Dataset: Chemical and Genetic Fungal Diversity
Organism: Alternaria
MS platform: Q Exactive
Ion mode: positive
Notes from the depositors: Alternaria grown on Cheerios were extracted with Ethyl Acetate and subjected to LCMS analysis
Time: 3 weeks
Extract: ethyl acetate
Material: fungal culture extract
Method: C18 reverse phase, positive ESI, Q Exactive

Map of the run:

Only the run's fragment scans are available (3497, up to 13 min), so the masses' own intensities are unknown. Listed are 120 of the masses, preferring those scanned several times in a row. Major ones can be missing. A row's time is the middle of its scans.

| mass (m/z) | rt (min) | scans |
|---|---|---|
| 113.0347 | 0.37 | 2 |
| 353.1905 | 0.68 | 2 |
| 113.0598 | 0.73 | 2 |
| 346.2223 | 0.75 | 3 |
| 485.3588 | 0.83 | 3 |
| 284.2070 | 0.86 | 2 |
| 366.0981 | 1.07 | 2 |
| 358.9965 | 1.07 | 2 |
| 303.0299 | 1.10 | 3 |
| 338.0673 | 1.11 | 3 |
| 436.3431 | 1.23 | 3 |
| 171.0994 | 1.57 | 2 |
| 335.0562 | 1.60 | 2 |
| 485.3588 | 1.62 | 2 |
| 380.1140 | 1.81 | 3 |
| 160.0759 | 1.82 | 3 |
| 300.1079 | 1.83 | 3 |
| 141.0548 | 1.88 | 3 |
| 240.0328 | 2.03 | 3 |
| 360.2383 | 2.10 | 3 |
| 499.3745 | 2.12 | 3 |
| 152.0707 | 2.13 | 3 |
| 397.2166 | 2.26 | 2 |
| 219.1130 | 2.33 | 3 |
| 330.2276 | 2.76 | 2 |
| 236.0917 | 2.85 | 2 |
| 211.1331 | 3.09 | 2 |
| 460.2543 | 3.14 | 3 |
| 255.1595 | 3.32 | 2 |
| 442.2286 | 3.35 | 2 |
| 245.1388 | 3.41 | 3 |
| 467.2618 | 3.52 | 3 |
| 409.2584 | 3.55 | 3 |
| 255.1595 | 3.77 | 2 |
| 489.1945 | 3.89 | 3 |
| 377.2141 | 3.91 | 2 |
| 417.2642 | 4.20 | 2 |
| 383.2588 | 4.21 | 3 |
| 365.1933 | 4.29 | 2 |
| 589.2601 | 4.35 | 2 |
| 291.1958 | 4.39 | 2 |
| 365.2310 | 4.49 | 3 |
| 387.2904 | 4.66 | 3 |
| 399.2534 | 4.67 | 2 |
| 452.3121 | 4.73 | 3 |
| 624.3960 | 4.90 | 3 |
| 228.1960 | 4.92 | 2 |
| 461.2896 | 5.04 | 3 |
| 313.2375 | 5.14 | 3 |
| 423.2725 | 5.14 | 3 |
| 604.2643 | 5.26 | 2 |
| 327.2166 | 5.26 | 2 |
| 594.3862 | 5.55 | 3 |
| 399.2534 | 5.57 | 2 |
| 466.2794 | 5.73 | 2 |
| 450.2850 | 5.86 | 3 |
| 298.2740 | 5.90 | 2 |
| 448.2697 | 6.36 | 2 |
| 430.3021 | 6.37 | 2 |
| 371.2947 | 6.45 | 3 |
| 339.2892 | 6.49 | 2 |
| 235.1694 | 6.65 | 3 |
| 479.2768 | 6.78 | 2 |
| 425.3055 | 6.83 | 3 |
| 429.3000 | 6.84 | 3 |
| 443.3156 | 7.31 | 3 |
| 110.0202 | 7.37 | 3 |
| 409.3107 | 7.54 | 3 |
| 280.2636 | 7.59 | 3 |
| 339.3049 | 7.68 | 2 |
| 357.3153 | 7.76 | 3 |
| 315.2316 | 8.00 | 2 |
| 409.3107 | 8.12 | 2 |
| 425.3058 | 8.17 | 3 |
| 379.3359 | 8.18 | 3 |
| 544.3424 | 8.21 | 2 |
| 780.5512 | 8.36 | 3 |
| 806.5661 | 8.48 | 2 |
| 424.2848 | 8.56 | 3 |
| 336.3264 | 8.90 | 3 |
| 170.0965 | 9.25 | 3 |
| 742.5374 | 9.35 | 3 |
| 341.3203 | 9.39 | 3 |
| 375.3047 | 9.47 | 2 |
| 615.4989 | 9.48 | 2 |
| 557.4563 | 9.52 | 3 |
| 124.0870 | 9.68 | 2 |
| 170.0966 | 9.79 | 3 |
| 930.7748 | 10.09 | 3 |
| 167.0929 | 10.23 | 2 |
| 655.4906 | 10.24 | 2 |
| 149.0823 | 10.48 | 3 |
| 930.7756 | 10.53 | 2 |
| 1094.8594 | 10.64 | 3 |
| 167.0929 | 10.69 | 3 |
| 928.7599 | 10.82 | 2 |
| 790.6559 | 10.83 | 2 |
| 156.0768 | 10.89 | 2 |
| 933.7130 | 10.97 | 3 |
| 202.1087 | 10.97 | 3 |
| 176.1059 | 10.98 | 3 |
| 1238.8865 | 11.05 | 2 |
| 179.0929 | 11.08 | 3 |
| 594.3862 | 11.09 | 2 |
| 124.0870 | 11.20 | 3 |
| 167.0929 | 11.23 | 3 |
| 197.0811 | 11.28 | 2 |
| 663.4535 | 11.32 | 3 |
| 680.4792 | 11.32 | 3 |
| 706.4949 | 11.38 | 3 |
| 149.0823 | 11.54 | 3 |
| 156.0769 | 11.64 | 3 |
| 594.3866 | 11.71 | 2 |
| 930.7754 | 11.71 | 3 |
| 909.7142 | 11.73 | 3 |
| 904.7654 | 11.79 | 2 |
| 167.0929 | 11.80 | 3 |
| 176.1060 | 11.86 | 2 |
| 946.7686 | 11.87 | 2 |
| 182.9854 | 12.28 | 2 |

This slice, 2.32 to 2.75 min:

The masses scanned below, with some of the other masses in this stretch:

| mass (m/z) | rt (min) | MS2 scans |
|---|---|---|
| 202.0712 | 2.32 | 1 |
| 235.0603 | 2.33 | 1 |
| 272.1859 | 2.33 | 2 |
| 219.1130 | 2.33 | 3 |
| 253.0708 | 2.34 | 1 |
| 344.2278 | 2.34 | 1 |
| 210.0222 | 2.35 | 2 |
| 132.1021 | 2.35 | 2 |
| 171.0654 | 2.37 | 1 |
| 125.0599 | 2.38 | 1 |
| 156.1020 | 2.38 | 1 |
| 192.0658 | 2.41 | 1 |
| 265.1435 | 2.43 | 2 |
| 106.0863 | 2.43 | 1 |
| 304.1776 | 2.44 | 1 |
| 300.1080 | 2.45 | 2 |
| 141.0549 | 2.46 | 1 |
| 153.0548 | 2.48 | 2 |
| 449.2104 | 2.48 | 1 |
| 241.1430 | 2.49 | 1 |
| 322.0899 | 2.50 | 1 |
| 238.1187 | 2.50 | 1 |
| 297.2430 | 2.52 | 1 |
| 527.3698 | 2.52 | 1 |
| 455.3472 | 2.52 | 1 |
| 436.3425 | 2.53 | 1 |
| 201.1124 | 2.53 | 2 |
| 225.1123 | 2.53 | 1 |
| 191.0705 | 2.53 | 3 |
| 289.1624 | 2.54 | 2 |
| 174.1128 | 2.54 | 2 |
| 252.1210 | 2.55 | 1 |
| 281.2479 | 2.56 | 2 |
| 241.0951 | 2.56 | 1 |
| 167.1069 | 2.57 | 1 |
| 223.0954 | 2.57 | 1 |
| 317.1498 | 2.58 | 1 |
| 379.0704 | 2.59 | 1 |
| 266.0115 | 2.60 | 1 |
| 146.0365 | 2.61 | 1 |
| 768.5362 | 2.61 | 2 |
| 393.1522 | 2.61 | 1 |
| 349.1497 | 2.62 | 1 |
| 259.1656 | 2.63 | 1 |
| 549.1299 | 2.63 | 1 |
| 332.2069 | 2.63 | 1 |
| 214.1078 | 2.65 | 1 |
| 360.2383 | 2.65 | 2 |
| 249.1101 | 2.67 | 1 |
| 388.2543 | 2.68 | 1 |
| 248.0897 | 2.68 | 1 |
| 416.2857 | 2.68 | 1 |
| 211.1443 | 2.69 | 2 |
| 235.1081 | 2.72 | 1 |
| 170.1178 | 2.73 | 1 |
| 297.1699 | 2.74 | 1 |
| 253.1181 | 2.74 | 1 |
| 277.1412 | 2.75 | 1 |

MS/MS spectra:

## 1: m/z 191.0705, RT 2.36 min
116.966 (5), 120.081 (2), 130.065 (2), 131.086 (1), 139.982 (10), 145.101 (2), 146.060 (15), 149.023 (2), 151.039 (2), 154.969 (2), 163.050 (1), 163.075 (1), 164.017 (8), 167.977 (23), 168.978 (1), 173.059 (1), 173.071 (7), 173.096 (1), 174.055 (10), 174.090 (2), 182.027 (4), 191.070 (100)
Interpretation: Ion formula C11H11O3+; adduct and structure open. This scan alone may not settle the call.

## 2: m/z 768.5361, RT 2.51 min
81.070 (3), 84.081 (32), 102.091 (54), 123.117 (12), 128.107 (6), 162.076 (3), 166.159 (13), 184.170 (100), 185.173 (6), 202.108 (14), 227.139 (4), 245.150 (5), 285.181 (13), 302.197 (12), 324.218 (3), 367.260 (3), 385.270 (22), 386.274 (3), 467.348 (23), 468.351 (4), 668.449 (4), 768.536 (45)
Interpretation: By mass alone: 166.159 C11H20N+, 128.107 C7H14NO+, 102.091 C5H12NO+, 84.081 C5H10N+. Often a marker: 84.081 (lysine or pipecolate immonium); isomers are possible. No confident formula. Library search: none.

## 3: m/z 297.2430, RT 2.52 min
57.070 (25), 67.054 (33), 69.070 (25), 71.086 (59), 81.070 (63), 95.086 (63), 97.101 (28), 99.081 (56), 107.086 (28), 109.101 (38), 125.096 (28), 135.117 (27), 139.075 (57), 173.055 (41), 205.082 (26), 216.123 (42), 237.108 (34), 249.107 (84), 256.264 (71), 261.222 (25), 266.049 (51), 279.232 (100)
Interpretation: Ion formula C18H33O3+; adduct and structure open.
Peak formulas, by exact mass:
57.070 C4H9+
67.054 C5H7+
69.070 C5H9+
71.086 C5H11+
81.070 C6H9+
95.086 C7H11+
97.101 C7H13+
99.081 C6H11O+ loss of C12H22O2
107.086 C8H11+ loss of C10H22O3
109.101 C8H13+ loss of C10H20O3
125.096 C8H13O+ loss of C10H20O2
135.117 C10H15+ loss of C8H18O3
139.075 C8H11O2+ loss of C10H22O
261.222 C18H29O+ loss of 2 H2O
279.232 C18H31O2+ loss of H2O

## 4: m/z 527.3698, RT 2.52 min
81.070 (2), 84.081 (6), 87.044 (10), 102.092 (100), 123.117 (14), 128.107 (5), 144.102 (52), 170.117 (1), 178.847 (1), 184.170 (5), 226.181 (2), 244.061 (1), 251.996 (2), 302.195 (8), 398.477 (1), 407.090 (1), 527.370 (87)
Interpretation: Likely formula C28H50N2O7 ([M+H]+, ion C28H51N2O7+).
Possible structures for C28H50N2O7 [M+H]+ (probability):
CC(=O)OCCN1C(C)(C)CC(OC(=O)CCC(=O)OC2CC(C)(C)N(CCO)C(C)(C)C2)CC1(C)C (in silico), p=0.13
other, p=0.87
Peak formulas, by exact mass:
84.081 C5H10N+
87.044 C4H7O2+
102.092 C5H12NO+
128.107 C7H14NO+
144.102 C7H14NO2+
184.170 C11H22NO+
527.370 precursor

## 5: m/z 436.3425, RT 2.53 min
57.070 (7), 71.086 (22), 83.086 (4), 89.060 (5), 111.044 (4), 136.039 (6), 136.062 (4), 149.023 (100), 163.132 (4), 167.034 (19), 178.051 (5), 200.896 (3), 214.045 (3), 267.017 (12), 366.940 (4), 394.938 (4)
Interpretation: Likely formula C26H42O4 ([M+NH4]+, ion C26H46NO4+). Likely class: Benzene and substituted derivatives.
Possible structures for C26H42O4 [M+NH4]+ (probability):
Dinonyl phthalate, CCCCCCCCCOC(=O)c1ccccc1C(=O)OCCCCCCCCC, p=0.11
Octyl decyl phthalate, CCCCCCCCCCOC(=O)c1ccccc1C(=O)OCCCCCCCC, p=0.05
1-O-heptyl 2-O-undecyl benzene-1,2-dicarboxylate, CCCCCCCCCCCOC(=O)c1ccccc1C(=O)OCCCCCCC, p=0.04
bis(2-ethylheptyl) benzene-1,2-dicarboxylate, CCCCCC(CC)COC(=O)c1ccccc1C(=O)OCC(CC)CCCCC, p=0.03
other, p=0.77
Peak formulas, by exact mass:
57.070 C4H9+
71.086 C5H11+
83.086 C6H11+
149.023 C8H5O3+
167.034 C8H7O4+
178.051 C9H8NO3+

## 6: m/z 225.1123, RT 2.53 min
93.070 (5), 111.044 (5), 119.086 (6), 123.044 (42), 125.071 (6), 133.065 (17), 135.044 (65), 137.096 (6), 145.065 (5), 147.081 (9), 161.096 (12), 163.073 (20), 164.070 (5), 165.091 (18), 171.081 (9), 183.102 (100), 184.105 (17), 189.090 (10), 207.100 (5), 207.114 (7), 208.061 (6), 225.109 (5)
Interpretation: Likely formula C12H16O4 ([M+H]+, ion C12H17O4+).
Peak formulas, by exact mass:
93.070 C7H9+ loss of C5H8O4
111.044 C6H7O2+ loss of C6H10O2
119.086 C9H11+ loss of C3H6O4
123.044 C7H7O2+ loss of C5H10O2
133.065 C9H9O+ loss of C3H8O3
135.044 C8H7O2+ loss of C4H10O2
137.096 C9H13O+ loss of C3H4O3
145.065 C10H9O+
147.081 C10H11O+ loss of C2H6O3
161.096 C11H13O+ loss of CH2O2 + H2O
165.091 C10H13O2+ loss of C2H4O2
171.081 C12H11O+ loss of 3 H2O
183.102 C10H15O3+ loss of C2H2O

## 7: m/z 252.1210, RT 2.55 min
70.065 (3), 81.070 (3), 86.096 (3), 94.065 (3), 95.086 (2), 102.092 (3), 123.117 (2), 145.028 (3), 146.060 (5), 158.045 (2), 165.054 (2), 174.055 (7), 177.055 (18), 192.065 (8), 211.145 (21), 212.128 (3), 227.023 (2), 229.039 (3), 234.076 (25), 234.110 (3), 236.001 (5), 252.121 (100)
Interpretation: Ion formula probably C11H19NNaO4+. This ion alone may not settle the call.

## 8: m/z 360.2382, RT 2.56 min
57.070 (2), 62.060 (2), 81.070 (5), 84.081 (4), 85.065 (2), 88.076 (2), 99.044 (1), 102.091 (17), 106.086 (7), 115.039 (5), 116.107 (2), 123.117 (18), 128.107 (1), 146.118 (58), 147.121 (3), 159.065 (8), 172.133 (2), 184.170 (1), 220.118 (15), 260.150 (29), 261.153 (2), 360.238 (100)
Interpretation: Likely formula C18H33NO6 ([M+H]+, ion C18H34NO6+).
Possible structures for C18H33NO6 [M+H]+ (probability):
COC(=O)CCC(=O)OCCOCCN1C(C)(C)CC(O)CC1(C)C (in silico), p=0.13
COC(=O)CCC(=O)OC1CC(C)(C)N(OCC(C)(C)O)C(C)(C)C1, p=0.07
other, p=0.80
Peak formulas, by exact mass:
81.070 C6H9+
84.081 C5H10N+
88.076 C4H10NO+
102.091 C5H12NO+
106.086 C4H12NO2+
115.039 C5H7O3+
146.118 C7H16NO2+
159.065 C7H11O4+
172.133 C9H18NO2+ loss of C9H16O4
220.118 C9H18NO5+ loss of C9H16O
260.150 C12H22NO5+ loss of C6H12O
360.238 precursor

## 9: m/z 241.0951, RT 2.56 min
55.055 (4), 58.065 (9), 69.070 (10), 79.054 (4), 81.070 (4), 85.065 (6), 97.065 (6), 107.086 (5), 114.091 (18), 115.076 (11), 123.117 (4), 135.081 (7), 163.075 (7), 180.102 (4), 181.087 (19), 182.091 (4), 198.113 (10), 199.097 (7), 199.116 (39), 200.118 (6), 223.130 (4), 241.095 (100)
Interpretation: Likely formula C12H14N2O2 ([M+Na]+, ion C12H14N2NaO2+). This ion alone may not settle the call.
Peak formulas, by exact mass:
55.055 C4H7+ loss of C8H7N2NaO2
58.065 C3H8N+ loss of C9H6NNaO2
69.070 C5H9+ loss of C7H5N2NaO2
79.054 C6H7+ loss of C6H7N2NaO2
81.070 C6H9+ loss of C6H5N2NaO2
85.065 C5H9O+ loss of C7H5N2NaO
97.065 C6H9O+ loss of C6H5N2NaO
107.086 C8H11+ loss of C4H3N2NaO2
114.091 C6H12NO+ loss of C6H2NNaO
115.076 C6H11O2+ loss of C6H3N2Na
135.081 C9H11O+ loss of C3H3N2NaO
163.075 C10H11O2+ loss of C2H3N2Na
181.087 C11H12NNa+•
199.097 C11H14NNaO+•
241.095 precursor

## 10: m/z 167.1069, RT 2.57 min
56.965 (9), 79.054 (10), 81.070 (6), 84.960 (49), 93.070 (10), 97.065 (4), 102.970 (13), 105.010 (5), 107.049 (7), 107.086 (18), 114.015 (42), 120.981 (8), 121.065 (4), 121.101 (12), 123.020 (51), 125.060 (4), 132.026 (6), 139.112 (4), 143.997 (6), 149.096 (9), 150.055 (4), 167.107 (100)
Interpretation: Ion formula probably C10H15O2+. Some main peaks are unassigned, so the spectrum may be mixed.

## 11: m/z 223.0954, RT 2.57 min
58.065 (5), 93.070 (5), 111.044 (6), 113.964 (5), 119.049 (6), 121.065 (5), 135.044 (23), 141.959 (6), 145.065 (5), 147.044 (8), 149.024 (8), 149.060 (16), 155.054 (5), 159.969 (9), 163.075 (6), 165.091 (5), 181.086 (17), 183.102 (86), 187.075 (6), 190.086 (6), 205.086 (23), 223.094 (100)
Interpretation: Neutral losses: H2O to 205.086, C2H2O to 181.086. By mass alone: 121.065 C8H9O+, 111.044 C6H7O2+, 93.070 C7H9+, 58.065 C3H8N+. No confident formula. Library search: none.

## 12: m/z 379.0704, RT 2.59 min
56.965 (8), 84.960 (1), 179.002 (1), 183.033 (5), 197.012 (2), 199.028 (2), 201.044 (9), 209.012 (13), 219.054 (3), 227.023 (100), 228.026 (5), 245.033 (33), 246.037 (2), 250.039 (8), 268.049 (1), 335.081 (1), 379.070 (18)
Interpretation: Reads as metal adduct ion.

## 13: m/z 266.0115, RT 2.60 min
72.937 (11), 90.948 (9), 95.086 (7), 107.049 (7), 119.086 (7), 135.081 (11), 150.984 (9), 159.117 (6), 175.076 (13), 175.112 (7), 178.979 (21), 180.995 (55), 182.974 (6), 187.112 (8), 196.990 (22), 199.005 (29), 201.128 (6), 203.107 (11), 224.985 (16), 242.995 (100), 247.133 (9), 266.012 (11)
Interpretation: Probably not a sample metabolite as such: iron adduct ion, FeC10H12NO4+.

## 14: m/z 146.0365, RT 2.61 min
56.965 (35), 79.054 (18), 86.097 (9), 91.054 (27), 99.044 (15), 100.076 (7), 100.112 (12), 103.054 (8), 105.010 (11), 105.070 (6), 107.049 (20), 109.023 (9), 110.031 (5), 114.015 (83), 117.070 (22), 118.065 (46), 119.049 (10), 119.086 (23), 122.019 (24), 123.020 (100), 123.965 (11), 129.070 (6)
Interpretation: By mass alone: 79.054 C6H7+. No confident formula. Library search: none.

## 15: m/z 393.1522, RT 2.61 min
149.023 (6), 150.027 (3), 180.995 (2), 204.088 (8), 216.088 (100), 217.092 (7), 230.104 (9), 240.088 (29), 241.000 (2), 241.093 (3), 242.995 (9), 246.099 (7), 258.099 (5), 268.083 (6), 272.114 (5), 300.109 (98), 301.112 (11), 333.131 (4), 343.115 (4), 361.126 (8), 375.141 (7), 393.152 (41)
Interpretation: Tentatively COC(=O)NC(C(=O)OC)C(O)Cc1c(C)nc2n(C)c3nc[nH]c3c(=O)n12 (C16H20N6O6, [M+H]+). Likely class: Carboxylic acids and derivatives.
Possible structures for C16H20N6O6 [M+H]+ (probability):
COC(=O)NC(C(=O)OC)C(O)Cc1c(C)nc2n(C)c3nc[nH]c3c(=O)n12, p=0.67
COC(=O)NC(CC(O)c1c(C)nc2n(C)c3nc[nH]c3c(=O)n12)C(=O)OC (in silico), p=0.03
other, p=0.30
Peak formulas, by exact mass:
149.023 C8H5O3+
204.088 C9H10N5O+ loss of C7H11NO5
216.088 C10H10N5O+ loss of C6H11NO5
230.104 C11H12N5O+ loss of C5H9NO5
240.088 C12H10N5O+ loss of C4H11NO5
246.099 C11H12N5O2+ loss of C5H9NO4
258.099 C12H12N5O2+ loss of C4H9NO4
268.083 C13H10N5O2+
272.114 C13H14N5O2+ loss of C3H7NO4
300.109 C14H14N5O3+ loss of C2H7NO3
361.126 C15H17N6O5+ loss of CH4O
375.141 C16H19N6O5+ loss of H2O
393.152 precursor

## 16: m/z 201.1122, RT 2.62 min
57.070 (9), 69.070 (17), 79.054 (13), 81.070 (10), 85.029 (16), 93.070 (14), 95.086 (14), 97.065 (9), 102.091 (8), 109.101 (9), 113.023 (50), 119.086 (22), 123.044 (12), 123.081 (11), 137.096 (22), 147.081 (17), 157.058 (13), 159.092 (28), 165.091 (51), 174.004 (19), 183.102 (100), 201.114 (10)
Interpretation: Ion formula C10H17O4+; adduct and structure open.
Peak formulas, by exact mass:
57.070 C4H9+ loss of C6H8O4
69.070 C5H9+ loss of C5H8O4
79.054 C6H7+ loss of C4H10O4
81.070 C6H9+ loss of C4H8O4
85.029 C4H5O2+ loss of C6H12O2
93.070 C7H9+ loss of C3H8O4
95.086 C7H11+ loss of C3H6O4
97.065 C6H9O+ loss of C4H8O3
109.101 C8H13+ loss of C2H4O4
113.023 C5H5O3+ loss of C5H12O
119.086 C9H11+
123.044 C7H7O2+
123.081 C8H11O+ loss of C2H6O3
137.096 C9H13O+ loss of CH2O2 + H2O
147.081 C10H11O+ loss of 3 H2O
165.091 C10H13O2+ loss of 2 H2O
183.102 C10H15O3+ loss of H2O
201.114 precursor

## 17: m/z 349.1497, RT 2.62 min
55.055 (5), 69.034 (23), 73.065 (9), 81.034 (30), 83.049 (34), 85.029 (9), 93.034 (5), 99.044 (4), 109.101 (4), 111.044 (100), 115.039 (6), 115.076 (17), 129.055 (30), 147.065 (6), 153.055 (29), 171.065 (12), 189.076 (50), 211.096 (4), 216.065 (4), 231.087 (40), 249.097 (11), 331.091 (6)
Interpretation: Ion formula C15H25O9+; adduct and structure open.
Peak formulas, by exact mass:
55.055 C4H7+
69.034 C4H5O+
73.065 C4H9O+
81.034 C5H5O+
83.049 C5H7O+
85.029 C4H5O2+
93.034 C6H5O+
99.044 C5H7O2+
109.101 C8H13+
111.044 C6H7O2+
115.039 C5H7O3+
115.076 C6H11O2+
129.055 C6H9O3+
147.065 C6H11O4+
153.055 C8H9O3+ loss of C7H16O6
171.065 C8H11O4+ loss of C7H14O5
189.076 C8H13O5+ loss of C7H12O4
231.087 C10H15O6+ loss of C5H10O3
249.097 C10H17O7+ loss of C5H8O2

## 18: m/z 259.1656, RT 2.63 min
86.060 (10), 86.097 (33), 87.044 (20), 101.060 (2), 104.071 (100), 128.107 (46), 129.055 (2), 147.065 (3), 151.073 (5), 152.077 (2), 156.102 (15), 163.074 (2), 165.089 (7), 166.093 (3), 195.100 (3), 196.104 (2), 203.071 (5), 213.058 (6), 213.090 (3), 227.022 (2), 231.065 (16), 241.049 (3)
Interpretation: Likely formula C12H22N2O4 ([M+H]+, ion C12H23N2O4+). Likely class: Carboxylic acids and derivatives.
Peak formulas, by exact mass:
86.060 C4H8NO+ loss of C8H15NO3
86.097 C5H12N+ loss of C7H11NO4
87.044 C4H7O2+ loss of C8H16N2O2
104.071 C4H10NO2+ loss of C8H13NO2
128.107 C7H14NO+ loss of C5H9NO3
156.102 C8H14NO2+ loss of C4H9NO2

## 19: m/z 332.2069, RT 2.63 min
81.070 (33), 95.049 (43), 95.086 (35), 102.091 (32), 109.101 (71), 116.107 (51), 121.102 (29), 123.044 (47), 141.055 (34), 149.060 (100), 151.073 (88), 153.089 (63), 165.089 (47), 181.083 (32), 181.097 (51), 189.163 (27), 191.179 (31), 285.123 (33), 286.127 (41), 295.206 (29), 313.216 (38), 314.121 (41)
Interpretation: Ion formula probably C16H30NO6+.
Peak formulas, by exact mass:
81.070 C6H9+
95.049 C6H7O+
95.086 C7H11+
102.091 C5H12NO+
109.101 C8H13+
116.107 C6H14NO+
123.044 C7H7O2+
141.055 C7H9O3+ loss of C9H21NO3
149.060 C9H9O2+
189.163 C14H21+
191.179 C14H23+ loss of C2H7NO6

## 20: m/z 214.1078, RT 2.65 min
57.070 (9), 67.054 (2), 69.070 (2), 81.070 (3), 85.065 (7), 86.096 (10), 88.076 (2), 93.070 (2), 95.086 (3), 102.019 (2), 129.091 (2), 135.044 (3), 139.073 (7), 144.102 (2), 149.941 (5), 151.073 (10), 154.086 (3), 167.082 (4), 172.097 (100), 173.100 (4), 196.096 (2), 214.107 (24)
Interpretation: Likely formula C10H15NO4 ([M+H]+, ion C10H16NO4+).
Peak formulas, by exact mass:
57.070 C4H9+ loss of C6H7NO4
85.065 C5H9O+ loss of C5H7NO3
86.096 C5H12N+ loss of C5H4O4
172.097 C8H14NO3+ loss of C2H2O
214.107 precursor

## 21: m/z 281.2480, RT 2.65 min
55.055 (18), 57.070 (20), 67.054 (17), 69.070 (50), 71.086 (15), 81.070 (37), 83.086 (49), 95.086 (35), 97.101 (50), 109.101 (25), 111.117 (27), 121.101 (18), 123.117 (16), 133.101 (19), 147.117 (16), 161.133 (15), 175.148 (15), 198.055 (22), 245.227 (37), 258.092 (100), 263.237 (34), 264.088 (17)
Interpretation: Ion formula C18H33O2+; adduct and structure open.
Peak formulas, by exact mass:
55.055 C4H7+
57.070 C4H9+
67.054 C5H7+
69.070 C5H9+
71.086 C5H11+
81.070 C6H9+
83.086 C6H11+ loss of C12H22O2
95.086 C7H11+ loss of C11H22O2
97.101 C7H13+ loss of C11H20O2
109.101 C8H13+ loss of C10H20O2
111.117 C8H15+ loss of C10H18O2
147.117 C11H15+
245.227 C18H29+ loss of 2 H2O
263.237 C18H31O+ loss of H2O

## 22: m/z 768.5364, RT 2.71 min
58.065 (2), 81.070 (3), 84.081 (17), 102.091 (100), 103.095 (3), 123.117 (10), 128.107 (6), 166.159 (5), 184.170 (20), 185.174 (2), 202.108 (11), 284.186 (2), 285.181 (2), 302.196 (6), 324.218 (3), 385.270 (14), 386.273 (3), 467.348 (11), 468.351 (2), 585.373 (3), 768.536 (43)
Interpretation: By mass alone: 128.107 C7H14NO+, 102.091 C5H12NO+, 84.081 C5H10N+. Often a marker: 84.081 (lysine or pipecolate immonium); isomers are possible. No confident formula. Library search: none.

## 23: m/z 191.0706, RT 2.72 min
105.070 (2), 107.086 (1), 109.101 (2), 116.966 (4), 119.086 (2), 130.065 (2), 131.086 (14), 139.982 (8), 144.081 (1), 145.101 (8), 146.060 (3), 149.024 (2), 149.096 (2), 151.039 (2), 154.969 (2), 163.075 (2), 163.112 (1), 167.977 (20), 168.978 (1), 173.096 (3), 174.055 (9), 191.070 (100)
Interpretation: Ion formula C11H11O3+; adduct and structure open. This scan alone may not settle the call.

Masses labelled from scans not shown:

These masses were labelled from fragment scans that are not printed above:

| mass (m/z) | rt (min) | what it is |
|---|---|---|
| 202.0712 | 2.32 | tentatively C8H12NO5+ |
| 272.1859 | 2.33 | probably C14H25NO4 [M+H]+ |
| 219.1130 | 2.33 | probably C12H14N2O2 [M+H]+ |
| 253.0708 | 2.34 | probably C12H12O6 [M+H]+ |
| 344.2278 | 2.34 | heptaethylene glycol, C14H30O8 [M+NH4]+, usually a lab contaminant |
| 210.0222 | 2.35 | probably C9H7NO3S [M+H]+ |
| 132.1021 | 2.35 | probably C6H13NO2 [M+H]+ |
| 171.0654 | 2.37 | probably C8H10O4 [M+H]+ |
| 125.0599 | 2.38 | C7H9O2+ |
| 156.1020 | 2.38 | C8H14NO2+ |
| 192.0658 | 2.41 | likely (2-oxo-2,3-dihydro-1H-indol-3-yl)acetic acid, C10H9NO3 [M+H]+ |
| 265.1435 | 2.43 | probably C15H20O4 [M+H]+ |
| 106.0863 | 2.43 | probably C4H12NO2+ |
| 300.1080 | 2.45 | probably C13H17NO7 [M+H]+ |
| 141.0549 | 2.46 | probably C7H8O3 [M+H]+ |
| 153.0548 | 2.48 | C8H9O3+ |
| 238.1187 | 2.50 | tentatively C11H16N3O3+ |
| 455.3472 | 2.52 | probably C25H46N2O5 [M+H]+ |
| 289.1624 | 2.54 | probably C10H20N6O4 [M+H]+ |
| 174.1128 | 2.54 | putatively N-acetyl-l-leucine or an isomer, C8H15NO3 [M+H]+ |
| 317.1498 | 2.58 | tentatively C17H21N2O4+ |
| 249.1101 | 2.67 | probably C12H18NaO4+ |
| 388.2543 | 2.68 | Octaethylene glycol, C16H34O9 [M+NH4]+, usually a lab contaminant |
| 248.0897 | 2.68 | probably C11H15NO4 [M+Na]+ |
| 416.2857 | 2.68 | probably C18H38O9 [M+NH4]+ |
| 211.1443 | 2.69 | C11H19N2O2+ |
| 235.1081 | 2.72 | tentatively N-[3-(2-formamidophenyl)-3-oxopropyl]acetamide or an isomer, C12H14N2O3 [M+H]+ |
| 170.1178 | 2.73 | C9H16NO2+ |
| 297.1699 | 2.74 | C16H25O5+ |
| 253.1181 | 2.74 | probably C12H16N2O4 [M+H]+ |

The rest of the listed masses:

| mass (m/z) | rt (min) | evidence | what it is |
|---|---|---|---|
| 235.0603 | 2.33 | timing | probably [M+H-H2O]+ of the molecule that gives 253.0708 (C12H12O6) |
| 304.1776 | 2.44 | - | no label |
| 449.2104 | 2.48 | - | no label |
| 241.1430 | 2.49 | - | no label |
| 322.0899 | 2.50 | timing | probably [M+Na]+ of the molecule that gives 300.1080 (C13H17NO7) |
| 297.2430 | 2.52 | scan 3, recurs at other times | C18H33O3+ (perhaps background, or a peak's tail) |
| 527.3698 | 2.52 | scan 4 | probably C28H50N2O7 [M+H]+ |
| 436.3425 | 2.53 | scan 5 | probably C26H42O4 [M+NH4]+ |
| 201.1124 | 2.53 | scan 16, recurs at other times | C10H17O4+ (perhaps background, or a peak's tail) |
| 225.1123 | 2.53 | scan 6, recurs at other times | probably C12H16O4 [M+H]+ (perhaps background, or a peak's tail) |
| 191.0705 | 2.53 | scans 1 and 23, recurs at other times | probably C11H11O3+ (perhaps background, or a peak's tail) |
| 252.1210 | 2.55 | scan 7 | tentatively C11H19NNaO4+ |
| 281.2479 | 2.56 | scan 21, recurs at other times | C18H33O2+ (perhaps background, or a peak's tail) |
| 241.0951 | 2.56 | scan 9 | probably C12H14N2O2 [M+Na]+ |
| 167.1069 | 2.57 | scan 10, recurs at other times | tentatively C10H15O2+ (the spectrum may be mixed) (perhaps background, or a peak's tail) |
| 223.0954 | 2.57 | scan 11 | no label |
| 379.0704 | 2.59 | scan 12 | probably a metal adduct ion |
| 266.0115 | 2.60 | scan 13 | probably an iron adduct ion |
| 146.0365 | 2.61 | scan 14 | no label |
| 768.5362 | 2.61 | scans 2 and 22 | no label |
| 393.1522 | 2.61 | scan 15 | tentatively COC(=O)NC(C(=O)OC)C(O)Cc1c(C)nc2n(C)c3nc[nH]c3c(=O)n12, C16H20N6O6 [M+H]+ |
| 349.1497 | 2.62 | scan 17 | C15H25O9+ |
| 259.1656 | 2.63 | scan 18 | probably C12H22N2O4 [M+H]+ |
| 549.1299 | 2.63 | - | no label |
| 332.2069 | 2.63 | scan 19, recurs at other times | tentatively C16H30NO6+ (perhaps background, or a peak's tail) |
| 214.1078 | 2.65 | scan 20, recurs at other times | probably C10H15NO4 [M+H]+ (perhaps background, or a peak's tail) |
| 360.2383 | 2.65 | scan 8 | probably C18H33NO6 [M+H]+ |
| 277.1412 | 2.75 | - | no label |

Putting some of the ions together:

- At 2.34 min, 2 masses probably come from one molecule, C12H12O6: 253.0708 [M+H]+ and 235.0603 [M+H-H2O]+.
- At 2.45 min, 2 masses probably come from one molecule, C13H17NO7: 300.1080 [M+H]+ and 322.0899 [M+Na]+.